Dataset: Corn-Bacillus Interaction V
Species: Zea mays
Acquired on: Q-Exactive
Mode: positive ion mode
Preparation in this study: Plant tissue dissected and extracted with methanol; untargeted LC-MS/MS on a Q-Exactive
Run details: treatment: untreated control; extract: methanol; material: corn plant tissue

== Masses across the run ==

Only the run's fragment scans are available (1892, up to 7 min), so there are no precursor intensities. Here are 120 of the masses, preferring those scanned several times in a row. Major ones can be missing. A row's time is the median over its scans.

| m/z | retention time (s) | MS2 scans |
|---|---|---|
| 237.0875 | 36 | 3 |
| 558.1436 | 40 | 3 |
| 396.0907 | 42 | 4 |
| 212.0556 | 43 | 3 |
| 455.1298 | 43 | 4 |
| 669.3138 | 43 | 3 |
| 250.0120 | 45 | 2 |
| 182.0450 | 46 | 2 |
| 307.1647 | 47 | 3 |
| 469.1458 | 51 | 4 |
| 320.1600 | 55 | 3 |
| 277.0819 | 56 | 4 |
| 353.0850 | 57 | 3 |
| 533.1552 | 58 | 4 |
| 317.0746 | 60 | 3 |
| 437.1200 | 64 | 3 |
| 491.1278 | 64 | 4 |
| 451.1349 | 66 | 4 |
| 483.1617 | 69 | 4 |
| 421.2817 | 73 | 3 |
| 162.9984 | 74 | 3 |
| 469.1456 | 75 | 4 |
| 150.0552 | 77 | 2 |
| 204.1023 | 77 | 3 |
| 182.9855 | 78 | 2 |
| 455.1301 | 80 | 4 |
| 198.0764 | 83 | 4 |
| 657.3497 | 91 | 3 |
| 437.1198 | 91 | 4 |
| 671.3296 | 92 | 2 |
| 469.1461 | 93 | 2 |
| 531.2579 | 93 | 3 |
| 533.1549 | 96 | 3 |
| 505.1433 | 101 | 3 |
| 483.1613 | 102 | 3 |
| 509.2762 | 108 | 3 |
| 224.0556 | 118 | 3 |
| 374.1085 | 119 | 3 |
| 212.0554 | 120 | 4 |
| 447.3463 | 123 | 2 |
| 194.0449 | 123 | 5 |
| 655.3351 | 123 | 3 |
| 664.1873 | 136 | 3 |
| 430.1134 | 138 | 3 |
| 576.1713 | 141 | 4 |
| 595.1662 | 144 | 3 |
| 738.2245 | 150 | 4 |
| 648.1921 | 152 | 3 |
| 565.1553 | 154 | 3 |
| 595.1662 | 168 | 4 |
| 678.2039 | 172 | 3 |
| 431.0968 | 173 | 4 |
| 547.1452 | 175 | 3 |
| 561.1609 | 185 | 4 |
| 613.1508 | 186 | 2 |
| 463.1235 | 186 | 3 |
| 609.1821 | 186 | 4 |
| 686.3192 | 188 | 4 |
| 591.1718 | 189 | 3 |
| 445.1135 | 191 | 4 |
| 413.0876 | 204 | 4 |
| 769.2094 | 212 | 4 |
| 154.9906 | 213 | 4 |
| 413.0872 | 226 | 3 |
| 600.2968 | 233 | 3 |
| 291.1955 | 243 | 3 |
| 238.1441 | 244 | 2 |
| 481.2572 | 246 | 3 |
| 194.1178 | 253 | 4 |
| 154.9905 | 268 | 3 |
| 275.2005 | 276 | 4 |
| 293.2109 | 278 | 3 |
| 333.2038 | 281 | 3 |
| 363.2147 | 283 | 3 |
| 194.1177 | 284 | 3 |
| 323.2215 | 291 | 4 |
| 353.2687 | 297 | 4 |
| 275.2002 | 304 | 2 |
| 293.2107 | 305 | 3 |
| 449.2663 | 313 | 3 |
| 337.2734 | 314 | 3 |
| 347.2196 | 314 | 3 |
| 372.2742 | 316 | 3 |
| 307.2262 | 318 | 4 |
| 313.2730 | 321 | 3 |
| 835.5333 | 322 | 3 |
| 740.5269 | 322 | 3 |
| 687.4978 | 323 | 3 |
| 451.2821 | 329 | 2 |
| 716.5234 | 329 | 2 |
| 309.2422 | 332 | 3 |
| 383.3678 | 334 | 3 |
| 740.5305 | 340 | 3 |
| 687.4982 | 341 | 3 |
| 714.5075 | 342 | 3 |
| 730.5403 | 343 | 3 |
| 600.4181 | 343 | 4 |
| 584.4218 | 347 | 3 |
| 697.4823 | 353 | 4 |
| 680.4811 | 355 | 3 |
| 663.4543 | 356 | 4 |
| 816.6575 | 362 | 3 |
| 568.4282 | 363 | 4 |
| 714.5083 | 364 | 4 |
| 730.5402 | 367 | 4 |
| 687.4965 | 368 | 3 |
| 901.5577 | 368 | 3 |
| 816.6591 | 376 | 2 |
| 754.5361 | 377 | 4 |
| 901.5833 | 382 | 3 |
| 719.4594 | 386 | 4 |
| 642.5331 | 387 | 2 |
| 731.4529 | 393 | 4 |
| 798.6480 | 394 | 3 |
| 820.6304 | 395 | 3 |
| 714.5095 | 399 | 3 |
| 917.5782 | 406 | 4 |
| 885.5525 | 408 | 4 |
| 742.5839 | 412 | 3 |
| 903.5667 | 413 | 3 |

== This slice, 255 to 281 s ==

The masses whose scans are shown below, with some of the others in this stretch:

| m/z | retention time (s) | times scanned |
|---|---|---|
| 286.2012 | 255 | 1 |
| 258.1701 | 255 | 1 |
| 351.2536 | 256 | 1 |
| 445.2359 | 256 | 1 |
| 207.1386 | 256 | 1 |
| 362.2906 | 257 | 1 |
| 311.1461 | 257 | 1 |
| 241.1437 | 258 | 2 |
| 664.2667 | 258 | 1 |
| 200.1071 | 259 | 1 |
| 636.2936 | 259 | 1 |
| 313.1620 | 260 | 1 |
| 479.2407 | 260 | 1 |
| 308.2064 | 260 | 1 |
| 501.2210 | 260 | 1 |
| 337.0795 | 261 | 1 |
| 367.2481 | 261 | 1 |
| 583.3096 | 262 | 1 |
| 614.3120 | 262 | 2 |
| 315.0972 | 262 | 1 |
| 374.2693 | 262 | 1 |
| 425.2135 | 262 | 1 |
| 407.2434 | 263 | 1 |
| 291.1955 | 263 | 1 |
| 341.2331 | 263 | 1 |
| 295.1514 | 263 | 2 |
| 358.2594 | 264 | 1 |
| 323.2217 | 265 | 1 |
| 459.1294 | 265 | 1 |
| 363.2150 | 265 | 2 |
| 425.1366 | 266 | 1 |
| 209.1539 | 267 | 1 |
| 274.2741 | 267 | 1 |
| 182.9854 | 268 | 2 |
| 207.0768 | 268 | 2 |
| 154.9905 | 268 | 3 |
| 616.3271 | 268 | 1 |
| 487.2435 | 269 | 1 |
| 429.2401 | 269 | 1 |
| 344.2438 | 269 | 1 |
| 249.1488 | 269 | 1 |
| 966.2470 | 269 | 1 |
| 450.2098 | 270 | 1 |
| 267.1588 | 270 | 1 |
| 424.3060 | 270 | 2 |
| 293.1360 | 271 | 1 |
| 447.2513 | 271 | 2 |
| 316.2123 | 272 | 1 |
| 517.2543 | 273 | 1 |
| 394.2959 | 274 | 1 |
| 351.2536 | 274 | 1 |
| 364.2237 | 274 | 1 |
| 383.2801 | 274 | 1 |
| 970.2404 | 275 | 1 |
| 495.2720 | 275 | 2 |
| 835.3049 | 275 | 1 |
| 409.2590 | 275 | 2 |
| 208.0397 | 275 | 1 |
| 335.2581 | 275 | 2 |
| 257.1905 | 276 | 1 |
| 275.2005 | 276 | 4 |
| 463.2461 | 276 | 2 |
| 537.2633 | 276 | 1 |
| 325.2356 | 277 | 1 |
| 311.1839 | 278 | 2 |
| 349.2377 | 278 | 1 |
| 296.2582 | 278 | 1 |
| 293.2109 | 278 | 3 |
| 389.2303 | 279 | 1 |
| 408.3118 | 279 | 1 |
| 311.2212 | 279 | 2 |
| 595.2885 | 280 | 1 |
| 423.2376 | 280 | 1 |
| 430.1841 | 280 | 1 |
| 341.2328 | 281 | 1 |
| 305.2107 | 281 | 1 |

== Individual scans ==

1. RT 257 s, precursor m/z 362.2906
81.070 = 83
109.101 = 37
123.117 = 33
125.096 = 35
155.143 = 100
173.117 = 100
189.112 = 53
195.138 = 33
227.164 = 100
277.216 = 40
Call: A weak lead: FA 19:1;O3, C19H36O5, [M+NH4]+. Confidence 0.68.
Assigned peaks: 277.216 C18H29O2+ | 195.138 C12H19O2+ | 189.112 C9H17O4+ | 173.117 C9H17O3+ | 155.143 C10H19O+ | 125.096 C8H13O+ | 123.117 C9H15+ | 109.101 C8H13+ | 81.070 C6H9+

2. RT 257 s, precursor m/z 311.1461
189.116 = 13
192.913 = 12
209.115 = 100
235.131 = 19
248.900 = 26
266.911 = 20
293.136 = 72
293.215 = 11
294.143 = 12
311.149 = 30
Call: Ion C14H24NaO6+, likely [M+Na]+ of C14H24O6; structure open. Confidence 0.79.
Assigned peaks: 311.149 precursor | 293.136 C14H22NaO5+ loss of H2O | 235.131 C12H20NaO3+ loss of C2H4O3 | 209.115 C10H18NaO3+

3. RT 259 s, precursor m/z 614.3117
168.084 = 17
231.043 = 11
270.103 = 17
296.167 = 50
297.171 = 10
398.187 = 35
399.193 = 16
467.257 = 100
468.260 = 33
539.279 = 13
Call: Ion C29H48N3O9S+, likely [M+H]+ of C29H47N3O9S; structure open. Confidence 0.81. Class: Carboxylic acids and derivatives. Another ion of the same compound would help confirm this.
Assigned peaks: 539.279 C27H43N2O7S+ loss of C2H5NO2 | 467.257 C24H39N2O5S+ | 398.187 C19H30N2O5S+• | 296.167 C16H26NO2S+ | 270.103 C18H12N3+ | 168.084 C9H14NS+

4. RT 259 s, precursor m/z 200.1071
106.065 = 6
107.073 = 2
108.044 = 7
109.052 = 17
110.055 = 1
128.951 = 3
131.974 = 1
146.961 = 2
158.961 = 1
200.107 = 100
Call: Ion C13H14NO+, likely [M+H]+ of C13H13NO; structure open. Confidence 1.00. Class: Benzene and substituted derivatives.
Assigned peaks: 200.107 precursor | 109.052 C6H7NO+• | 108.044 C6H6NO+ loss of C7H8 | 107.073 C7H9N+• | 106.065 C7H8N+ loss of C6H6O
Structure candidates for C13H13NO [M+H]+, most likely first: p-(p-Toluidino)phenol, Cc1ccc(Nc2ccc(O)cc2)cc1, p=16% | 4-(2-methylanilino)phenol, Cc1ccccc1Nc1ccc(O)cc1, p=3% | none of these, p=81%

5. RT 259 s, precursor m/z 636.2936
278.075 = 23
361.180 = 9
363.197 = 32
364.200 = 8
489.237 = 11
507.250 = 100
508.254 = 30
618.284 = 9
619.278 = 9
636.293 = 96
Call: Comes out with scan 3, and together they fit one molecule, C29H47N3O9S, as [M+H]+ there and [M+Na]+ here. The ion is then C29H47N3NaO9S+.
Assigned peaks: 636.293 precursor | 618.284 C29H45N3NaO8S+ loss of H2O | 507.250 C24H40N2NaO6S+

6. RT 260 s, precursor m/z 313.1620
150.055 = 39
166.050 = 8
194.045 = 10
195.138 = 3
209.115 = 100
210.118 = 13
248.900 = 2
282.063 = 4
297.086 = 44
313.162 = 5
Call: Tentative composition C14H26NaO6+. Another ion of the same compound would help confirm this. Confidence 0.73.
Assigned peaks: 313.162 precursor | 209.115 C10H18NaO3+

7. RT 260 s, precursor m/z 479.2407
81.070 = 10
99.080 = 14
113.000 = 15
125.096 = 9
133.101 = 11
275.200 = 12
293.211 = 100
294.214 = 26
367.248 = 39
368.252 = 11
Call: Low-mass fragments fit 133.101 C10H13+, 125.096 C8H13O+, 99.080 C6H11O+, 81.070 C6H9+. No formula scored well. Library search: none.

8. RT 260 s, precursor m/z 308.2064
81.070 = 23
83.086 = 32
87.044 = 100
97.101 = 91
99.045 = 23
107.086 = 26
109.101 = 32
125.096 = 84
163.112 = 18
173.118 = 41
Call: Low-mass fragments fit 173.118 C9H17O3+, 107.086 C8H11+, 97.101 C7H13+, 87.044 C4H7O2+, 83.086 C6H11+, 81.070 C6H9+. Ranked ion formulas (unconfirmed): C14H30NO6+, score 0.44. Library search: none.

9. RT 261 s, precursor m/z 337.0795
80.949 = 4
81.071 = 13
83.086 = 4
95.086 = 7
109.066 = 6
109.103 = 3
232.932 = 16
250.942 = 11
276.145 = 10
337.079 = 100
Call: Low-mass fragments fit 109.066 C7H9O+, 95.086 C7H11+, 83.086 C6H11+. No formula scored well. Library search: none.

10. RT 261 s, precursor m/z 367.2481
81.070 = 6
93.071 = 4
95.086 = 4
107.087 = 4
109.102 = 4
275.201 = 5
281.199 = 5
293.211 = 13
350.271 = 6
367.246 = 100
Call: Low-mass fragments fit 93.071 C7H9+, 81.070 C6H9+. No formula scored well. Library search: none.

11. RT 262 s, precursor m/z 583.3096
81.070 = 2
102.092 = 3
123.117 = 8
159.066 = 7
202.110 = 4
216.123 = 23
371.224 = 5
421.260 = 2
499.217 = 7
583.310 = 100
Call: Composition C28H48NaO11+; not identified further. Another ion of the same compound would help confirm this.

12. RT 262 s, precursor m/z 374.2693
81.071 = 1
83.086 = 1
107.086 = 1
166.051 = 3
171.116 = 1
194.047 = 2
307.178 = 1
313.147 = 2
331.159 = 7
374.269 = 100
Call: Low-mass fragments fit 171.116 C13H15+, 107.086 C8H11+, 83.086 C6H11+, 81.071 C6H9+. No formula scored well. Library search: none.

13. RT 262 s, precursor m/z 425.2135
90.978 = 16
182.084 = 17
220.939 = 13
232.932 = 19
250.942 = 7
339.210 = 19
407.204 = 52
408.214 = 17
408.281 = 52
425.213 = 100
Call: Mass differences fit H2O to 407.204. No formula scored well. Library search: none.

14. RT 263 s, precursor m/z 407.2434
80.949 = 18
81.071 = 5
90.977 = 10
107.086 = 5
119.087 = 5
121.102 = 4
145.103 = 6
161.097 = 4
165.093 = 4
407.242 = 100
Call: Tentative composition C23H35O6+.

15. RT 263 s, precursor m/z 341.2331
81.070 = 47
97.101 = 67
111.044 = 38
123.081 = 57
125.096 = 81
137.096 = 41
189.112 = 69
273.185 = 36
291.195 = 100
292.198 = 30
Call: A weak lead: FA 18:3;O3 methyl ester, C19H32O5, [M+H]+. Confidence 0.57.
Assigned peaks: 291.195 C18H27O3+ | 273.185 C18H25O2+ | 189.112 C9H17O4+ | 137.096 C9H13O+ | 125.096 C8H13O+ | 123.081 C8H11O+ | 111.044 C6H7O2+ | 97.101 C7H13+ | 81.070 C6H9+

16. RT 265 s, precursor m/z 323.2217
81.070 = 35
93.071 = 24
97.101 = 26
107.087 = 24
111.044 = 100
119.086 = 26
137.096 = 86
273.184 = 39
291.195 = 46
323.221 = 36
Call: Appears at about the same time as scan 15, and the two masses fit one molecule, C19H32O5, as [M+H]+ there and [M+H-H2O]+ here. Without that clue: A weak lead: FA 18:4;O2 methyl ester, C19H30O4, [M+H]+. Confidence 0.51.
Assigned peaks: 323.221 precursor | 291.195 C18H27O3+ loss of CH4O | 273.184 C18H25O2+ | 137.096 C9H13O+ | 119.086 C9H11+ | 111.044 C6H7O2+ | 97.101 C7H13+ | 93.071 C7H9+ | 81.070 C6H9+

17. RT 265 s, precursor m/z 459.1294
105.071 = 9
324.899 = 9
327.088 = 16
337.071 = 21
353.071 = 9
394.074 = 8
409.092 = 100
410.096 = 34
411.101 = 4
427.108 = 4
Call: Tentative composition C23H23O10+. Confidence 0.51.
Assigned peaks: 409.092 C22H17O8+ | 337.071 C19H13O6+ | 327.088 C18H15O6+

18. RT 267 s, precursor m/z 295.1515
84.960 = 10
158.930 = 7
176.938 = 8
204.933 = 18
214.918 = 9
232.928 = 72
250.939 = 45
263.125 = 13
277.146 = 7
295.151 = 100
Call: Ion C14H24NaO5+, likely [M+Na]+ of C14H24O5; structure open. Much of the strong signal is not assigned to this ion.

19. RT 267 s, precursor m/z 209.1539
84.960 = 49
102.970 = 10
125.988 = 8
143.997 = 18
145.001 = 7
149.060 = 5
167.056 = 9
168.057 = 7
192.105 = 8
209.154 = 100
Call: Tentative composition C13H21O2+. Another ion of the same compound would help confirm this.

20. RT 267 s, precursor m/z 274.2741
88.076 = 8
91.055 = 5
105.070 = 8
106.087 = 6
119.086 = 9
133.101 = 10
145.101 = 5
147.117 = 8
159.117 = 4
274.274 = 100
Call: Composition C16H36NO2+; not identified further. This scan alone may not settle the call.

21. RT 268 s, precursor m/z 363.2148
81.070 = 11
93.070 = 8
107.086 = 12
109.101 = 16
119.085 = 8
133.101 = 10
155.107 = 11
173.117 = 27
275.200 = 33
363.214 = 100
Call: Elutes with scan 15, and the two masses fit one molecule, C19H32O5, as [M+H]+ there and [M+Na]+ here. So this ion is probably C19H32NaO5+.
Assigned peaks: 363.214 precursor | 275.200 C18H27O2+ | 173.117 C9H17O3+ | 155.107 C9H15O2+ | 133.101 C10H13+ | 119.085 C9H11+ | 109.101 C8H13+ | 107.086 C8H11+ | 93.070 C7H9+ | 81.070 C6H9+

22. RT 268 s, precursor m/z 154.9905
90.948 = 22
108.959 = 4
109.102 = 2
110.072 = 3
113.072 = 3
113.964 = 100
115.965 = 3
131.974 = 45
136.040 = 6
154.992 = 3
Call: Likely inorganic or metal-containing ion. Confidence 0.80.

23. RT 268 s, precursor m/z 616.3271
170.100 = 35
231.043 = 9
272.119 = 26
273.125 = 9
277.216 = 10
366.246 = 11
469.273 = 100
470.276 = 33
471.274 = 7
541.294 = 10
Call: No formula scored well. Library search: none.

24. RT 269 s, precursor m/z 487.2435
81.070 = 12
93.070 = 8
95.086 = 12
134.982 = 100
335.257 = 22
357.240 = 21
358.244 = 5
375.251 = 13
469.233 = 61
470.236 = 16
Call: Tentative composition C22H41NaO8P+. Confidence 0.59.
Assigned peaks: 469.233 C22H39NaO7P+ loss of H2O | 375.251 C21H36NaO4+ | 134.982 CH5NaO4P+ | 95.086 C7H11+ | 93.070 C7H9+ | 81.070 C6H9+

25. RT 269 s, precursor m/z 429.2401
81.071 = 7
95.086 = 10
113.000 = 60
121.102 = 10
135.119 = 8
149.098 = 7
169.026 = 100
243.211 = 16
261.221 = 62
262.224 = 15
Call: Tentative composition C27H34NaO3+. Another ion of the same compound would help confirm this. Confidence 0.60.
Assigned peaks: 261.221 C18H29O+ | 243.211 C18H27+ | 169.026 C9H6NaO2+ | 121.102 C9H13+ | 95.086 C7H11+ | 81.071 C6H9+

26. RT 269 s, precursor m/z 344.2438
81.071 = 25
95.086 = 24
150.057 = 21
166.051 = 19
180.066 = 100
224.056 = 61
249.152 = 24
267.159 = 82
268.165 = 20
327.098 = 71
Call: Composition C18H34NO5+; not identified further. This scan alone may not settle the call.

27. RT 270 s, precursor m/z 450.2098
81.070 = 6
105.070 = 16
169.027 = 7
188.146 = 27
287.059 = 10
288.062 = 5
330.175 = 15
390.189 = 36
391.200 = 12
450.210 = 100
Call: Mass differences fit C2H4O2 to 390.189. Low-mass fragments fit 105.070 C8H9+, 81.070 C6H9+. No formula scored well. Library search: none.

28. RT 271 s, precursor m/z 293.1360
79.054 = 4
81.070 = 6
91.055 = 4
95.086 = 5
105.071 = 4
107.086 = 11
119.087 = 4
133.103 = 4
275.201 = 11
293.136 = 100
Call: Composition C14H22NaO5+; not identified further. Another ion of the same compound would help confirm this.

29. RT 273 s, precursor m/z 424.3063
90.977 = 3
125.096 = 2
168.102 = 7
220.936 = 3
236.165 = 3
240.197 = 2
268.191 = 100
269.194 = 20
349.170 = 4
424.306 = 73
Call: Ranked ion formulas (unconfirmed): C24H42NO5+, score 0.59. Under C24H42NO5+: assigned ions: 268.191 C15H26NO3+, 168.102 C9H14NO2+. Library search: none.

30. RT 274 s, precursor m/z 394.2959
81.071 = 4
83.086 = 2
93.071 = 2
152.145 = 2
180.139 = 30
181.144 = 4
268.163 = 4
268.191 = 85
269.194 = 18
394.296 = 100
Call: Tentative composition C23H40NO4+. This scan alone may not settle the call. Confidence 0.81.
Assigned peaks: 394.296 precursor | 268.191 C15H26NO3+ | 180.139 C11H18NO+ | 81.071 C6H9+

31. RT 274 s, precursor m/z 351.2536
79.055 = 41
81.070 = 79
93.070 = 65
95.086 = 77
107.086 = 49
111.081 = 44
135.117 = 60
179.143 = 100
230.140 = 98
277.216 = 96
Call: Low-mass fragments fit 135.117 C10H15+, 111.081 C7H11O+, 107.086 C8H11+, 95.086 C7H11+, 93.070 C7H9+, 81.070 C6H9+. No formula scored well. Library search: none.

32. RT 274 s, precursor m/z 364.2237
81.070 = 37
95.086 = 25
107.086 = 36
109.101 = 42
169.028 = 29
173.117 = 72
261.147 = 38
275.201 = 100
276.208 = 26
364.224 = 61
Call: Tentative composition C18H35ClNO4+. Confidence 0.74.
Assigned peaks: 364.224 precursor | 276.208 C15H31ClNO+ loss of C3H4O3 | 173.117 C9H17O3+ | 109.101 C8H13+ | 107.086 C8H11+ | 95.086 C7H11+ | 81.070 C6H9+

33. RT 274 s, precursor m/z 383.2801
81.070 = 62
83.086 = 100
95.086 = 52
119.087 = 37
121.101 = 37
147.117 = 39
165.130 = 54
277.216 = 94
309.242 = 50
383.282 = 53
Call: Low-mass fragments fit 147.117 C11H15+, 121.101 C9H13+, 95.086 C7H11+, 83.086 C6H11+, 81.070 C6H9+. Ranked ion formulas (unconfirmed): C22H39O5+, score 0.17. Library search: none.

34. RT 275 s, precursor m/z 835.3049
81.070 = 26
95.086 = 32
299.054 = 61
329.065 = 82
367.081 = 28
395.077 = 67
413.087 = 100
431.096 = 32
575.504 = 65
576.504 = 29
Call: Low-mass fragments fit 95.086 C7H11+, 81.070 C6H9+. No formula scored well. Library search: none.

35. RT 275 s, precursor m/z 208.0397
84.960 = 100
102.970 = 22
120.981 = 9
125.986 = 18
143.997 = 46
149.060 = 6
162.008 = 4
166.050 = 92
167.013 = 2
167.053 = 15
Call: Probably not a sample metabolite as such: calcium adduct ion, CaC7H10N3O2+. This scan alone may not settle the call. Confidence 0.79.

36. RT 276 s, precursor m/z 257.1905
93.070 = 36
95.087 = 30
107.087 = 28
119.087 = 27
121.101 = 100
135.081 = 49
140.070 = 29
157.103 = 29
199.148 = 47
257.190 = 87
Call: Composition C18H25O+; not identified further. Another ion of the same compound would help confirm this.

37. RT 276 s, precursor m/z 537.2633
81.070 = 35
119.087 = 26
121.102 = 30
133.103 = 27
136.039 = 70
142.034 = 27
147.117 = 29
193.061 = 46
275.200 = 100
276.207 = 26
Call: Low-mass fragments fit 147.117 C11H15+, 121.102 C9H13+, 81.070 C6H9+. No formula scored well. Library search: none.

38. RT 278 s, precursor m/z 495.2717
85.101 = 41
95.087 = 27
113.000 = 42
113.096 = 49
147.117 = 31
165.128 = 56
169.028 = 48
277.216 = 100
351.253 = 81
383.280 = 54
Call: Low-mass fragments fit 165.128 C11H17O+, 147.117 C11H15+, 113.096 C7H13O+, 85.101 C6H13+. No formula scored well. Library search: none.

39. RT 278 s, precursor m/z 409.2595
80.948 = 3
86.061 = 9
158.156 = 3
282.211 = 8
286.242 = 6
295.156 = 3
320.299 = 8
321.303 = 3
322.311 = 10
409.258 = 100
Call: Low-mass fragments fit 86.061 C4H8NO+. No formula scored well. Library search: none.

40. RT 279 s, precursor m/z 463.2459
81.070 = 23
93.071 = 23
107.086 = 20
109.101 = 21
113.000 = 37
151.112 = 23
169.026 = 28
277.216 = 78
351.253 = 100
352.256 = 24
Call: Low-mass fragments fit 151.112 C10H15O+, 109.101 C8H13+, 107.086 C8H11+, 81.070 C6H9+. No formula scored well. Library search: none.

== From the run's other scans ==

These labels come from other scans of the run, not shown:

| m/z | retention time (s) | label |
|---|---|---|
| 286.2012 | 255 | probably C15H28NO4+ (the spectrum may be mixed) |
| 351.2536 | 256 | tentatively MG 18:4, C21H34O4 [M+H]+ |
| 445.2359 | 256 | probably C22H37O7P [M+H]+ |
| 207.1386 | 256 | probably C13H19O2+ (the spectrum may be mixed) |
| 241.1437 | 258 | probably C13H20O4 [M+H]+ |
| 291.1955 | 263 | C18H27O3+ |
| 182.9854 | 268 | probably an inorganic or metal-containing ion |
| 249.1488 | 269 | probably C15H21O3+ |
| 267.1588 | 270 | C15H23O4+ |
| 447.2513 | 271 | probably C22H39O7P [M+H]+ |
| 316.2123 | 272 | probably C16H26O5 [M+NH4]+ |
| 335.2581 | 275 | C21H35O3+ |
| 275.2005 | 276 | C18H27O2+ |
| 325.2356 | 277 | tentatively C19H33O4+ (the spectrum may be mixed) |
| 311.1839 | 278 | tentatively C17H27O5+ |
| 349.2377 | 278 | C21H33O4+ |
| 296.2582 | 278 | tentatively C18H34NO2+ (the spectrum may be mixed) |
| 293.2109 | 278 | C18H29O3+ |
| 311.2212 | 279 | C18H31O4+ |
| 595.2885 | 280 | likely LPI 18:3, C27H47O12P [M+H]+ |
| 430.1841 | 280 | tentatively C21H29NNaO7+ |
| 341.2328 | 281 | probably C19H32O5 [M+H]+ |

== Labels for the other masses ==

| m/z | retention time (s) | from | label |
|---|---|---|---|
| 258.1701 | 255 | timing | probably [M+NH4]+ of the molecule that gives 241.1437 (C13H20O4) |
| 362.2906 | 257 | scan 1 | tentatively FA 19:1;O3, C19H36O5 [M+NH4]+ |
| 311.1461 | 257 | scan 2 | probably C14H24O6 [M+Na]+ |
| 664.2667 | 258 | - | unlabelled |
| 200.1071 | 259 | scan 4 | probably C13H13NO [M+H]+ |
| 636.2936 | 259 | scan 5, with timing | probably [M+Na]+ of the molecule that gives 614.3120 (C29H47N3O9S) |
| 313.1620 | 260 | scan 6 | tentatively C14H26NaO6+ |
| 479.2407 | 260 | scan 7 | unlabelled |
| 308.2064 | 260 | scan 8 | unlabelled |
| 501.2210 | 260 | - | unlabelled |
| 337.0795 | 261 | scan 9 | unlabelled |
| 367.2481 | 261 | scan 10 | unlabelled |
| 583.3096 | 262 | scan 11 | probably C28H48NaO11+ |
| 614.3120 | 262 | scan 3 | probably C29H47N3O9S [M+H]+ |
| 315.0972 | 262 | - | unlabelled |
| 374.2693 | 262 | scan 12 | unlabelled |
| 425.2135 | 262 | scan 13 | unlabelled |
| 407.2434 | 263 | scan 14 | tentatively C23H35O6+ |
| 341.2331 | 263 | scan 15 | tentatively FA 18:3;O3 methyl ester, C19H32O5 [M+H]+ |
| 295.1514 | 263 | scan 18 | probably C14H24O5 [M+Na]+ (the spectrum may be mixed) |
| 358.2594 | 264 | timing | probably [M+NH4]+ of the molecule that gives 341.2331 (tentatively FA 18:3;O3 methyl ester) |
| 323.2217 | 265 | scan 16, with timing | tentatively FA 18:4;O2 methyl ester, C19H30O4 [M+H]+, though it may just be [M+H-H2O]+ of the molecule that gives 341.2331 (tentatively FA 18:3;O3 methyl ester) |
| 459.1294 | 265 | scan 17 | tentatively C23H23O10+ |
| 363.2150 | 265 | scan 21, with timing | probably [M+Na]+ of the molecule that gives 341.2331 (tentatively FA 18:3;O3 methyl ester) |
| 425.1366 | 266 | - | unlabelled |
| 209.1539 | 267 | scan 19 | tentatively C13H21O2+ |
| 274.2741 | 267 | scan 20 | probably C16H36NO2+ |
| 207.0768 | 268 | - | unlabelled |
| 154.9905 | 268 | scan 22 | probably an inorganic or metal-containing ion |
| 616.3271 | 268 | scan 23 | unlabelled |
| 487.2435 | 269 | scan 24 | tentatively C22H41NaO8P+ |
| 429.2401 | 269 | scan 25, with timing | tentatively C27H34NaO3+, though it may just be [M+H-H2O]+ of the molecule that gives 447.2513 (C22H39O7P) |
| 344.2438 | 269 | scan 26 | probably C18H34NO5+ |
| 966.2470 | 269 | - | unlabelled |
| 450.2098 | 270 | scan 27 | unlabelled |
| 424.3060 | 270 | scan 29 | unlabelled |
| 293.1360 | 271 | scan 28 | probably C14H22NaO5+ |
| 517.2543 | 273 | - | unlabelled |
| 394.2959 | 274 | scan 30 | tentatively C23H40NO4+ |
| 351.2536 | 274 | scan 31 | unlabelled |
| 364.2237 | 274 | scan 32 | tentatively C18H35ClNO4+ |
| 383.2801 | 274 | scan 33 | unlabelled |
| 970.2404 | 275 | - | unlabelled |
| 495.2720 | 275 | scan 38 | unlabelled |
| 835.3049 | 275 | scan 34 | unlabelled |
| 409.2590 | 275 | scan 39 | unlabelled |
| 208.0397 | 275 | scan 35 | probably a calcium adduct ion |
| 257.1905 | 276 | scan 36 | probably C18H25O+ |
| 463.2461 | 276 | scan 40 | unlabelled |
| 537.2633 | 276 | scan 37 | unlabelled |
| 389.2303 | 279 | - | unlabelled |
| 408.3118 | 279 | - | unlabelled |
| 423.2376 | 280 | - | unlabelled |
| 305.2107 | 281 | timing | probably [M+H-2H2O]+ of the molecule that gives 341.2328 (C19H32O5) |

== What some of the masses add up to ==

- At 258 s, 2 masses probably come from one molecule, C13H20O4: 241.1437 [M+H]+ and 258.1701 [M+NH4]+.
- At 262 s, 2 masses probably come from one molecule, C29H47N3O9S: 614.3120 [M+H]+ and 636.2936 [M+Na]+.
- At 263 s, 3 masses probably come from one molecule, tentatively FA 18:3;O3 methyl ester (C19H32O5): 341.2331 [M+H]+, 363.2150 [M+Na]+ and 358.2594 [M+NH4]+.
- At 281 s, 2 masses probably come from one molecule, C19H32O5: 341.2328 [M+H]+ and 305.2107 [M+H-2H2O]+.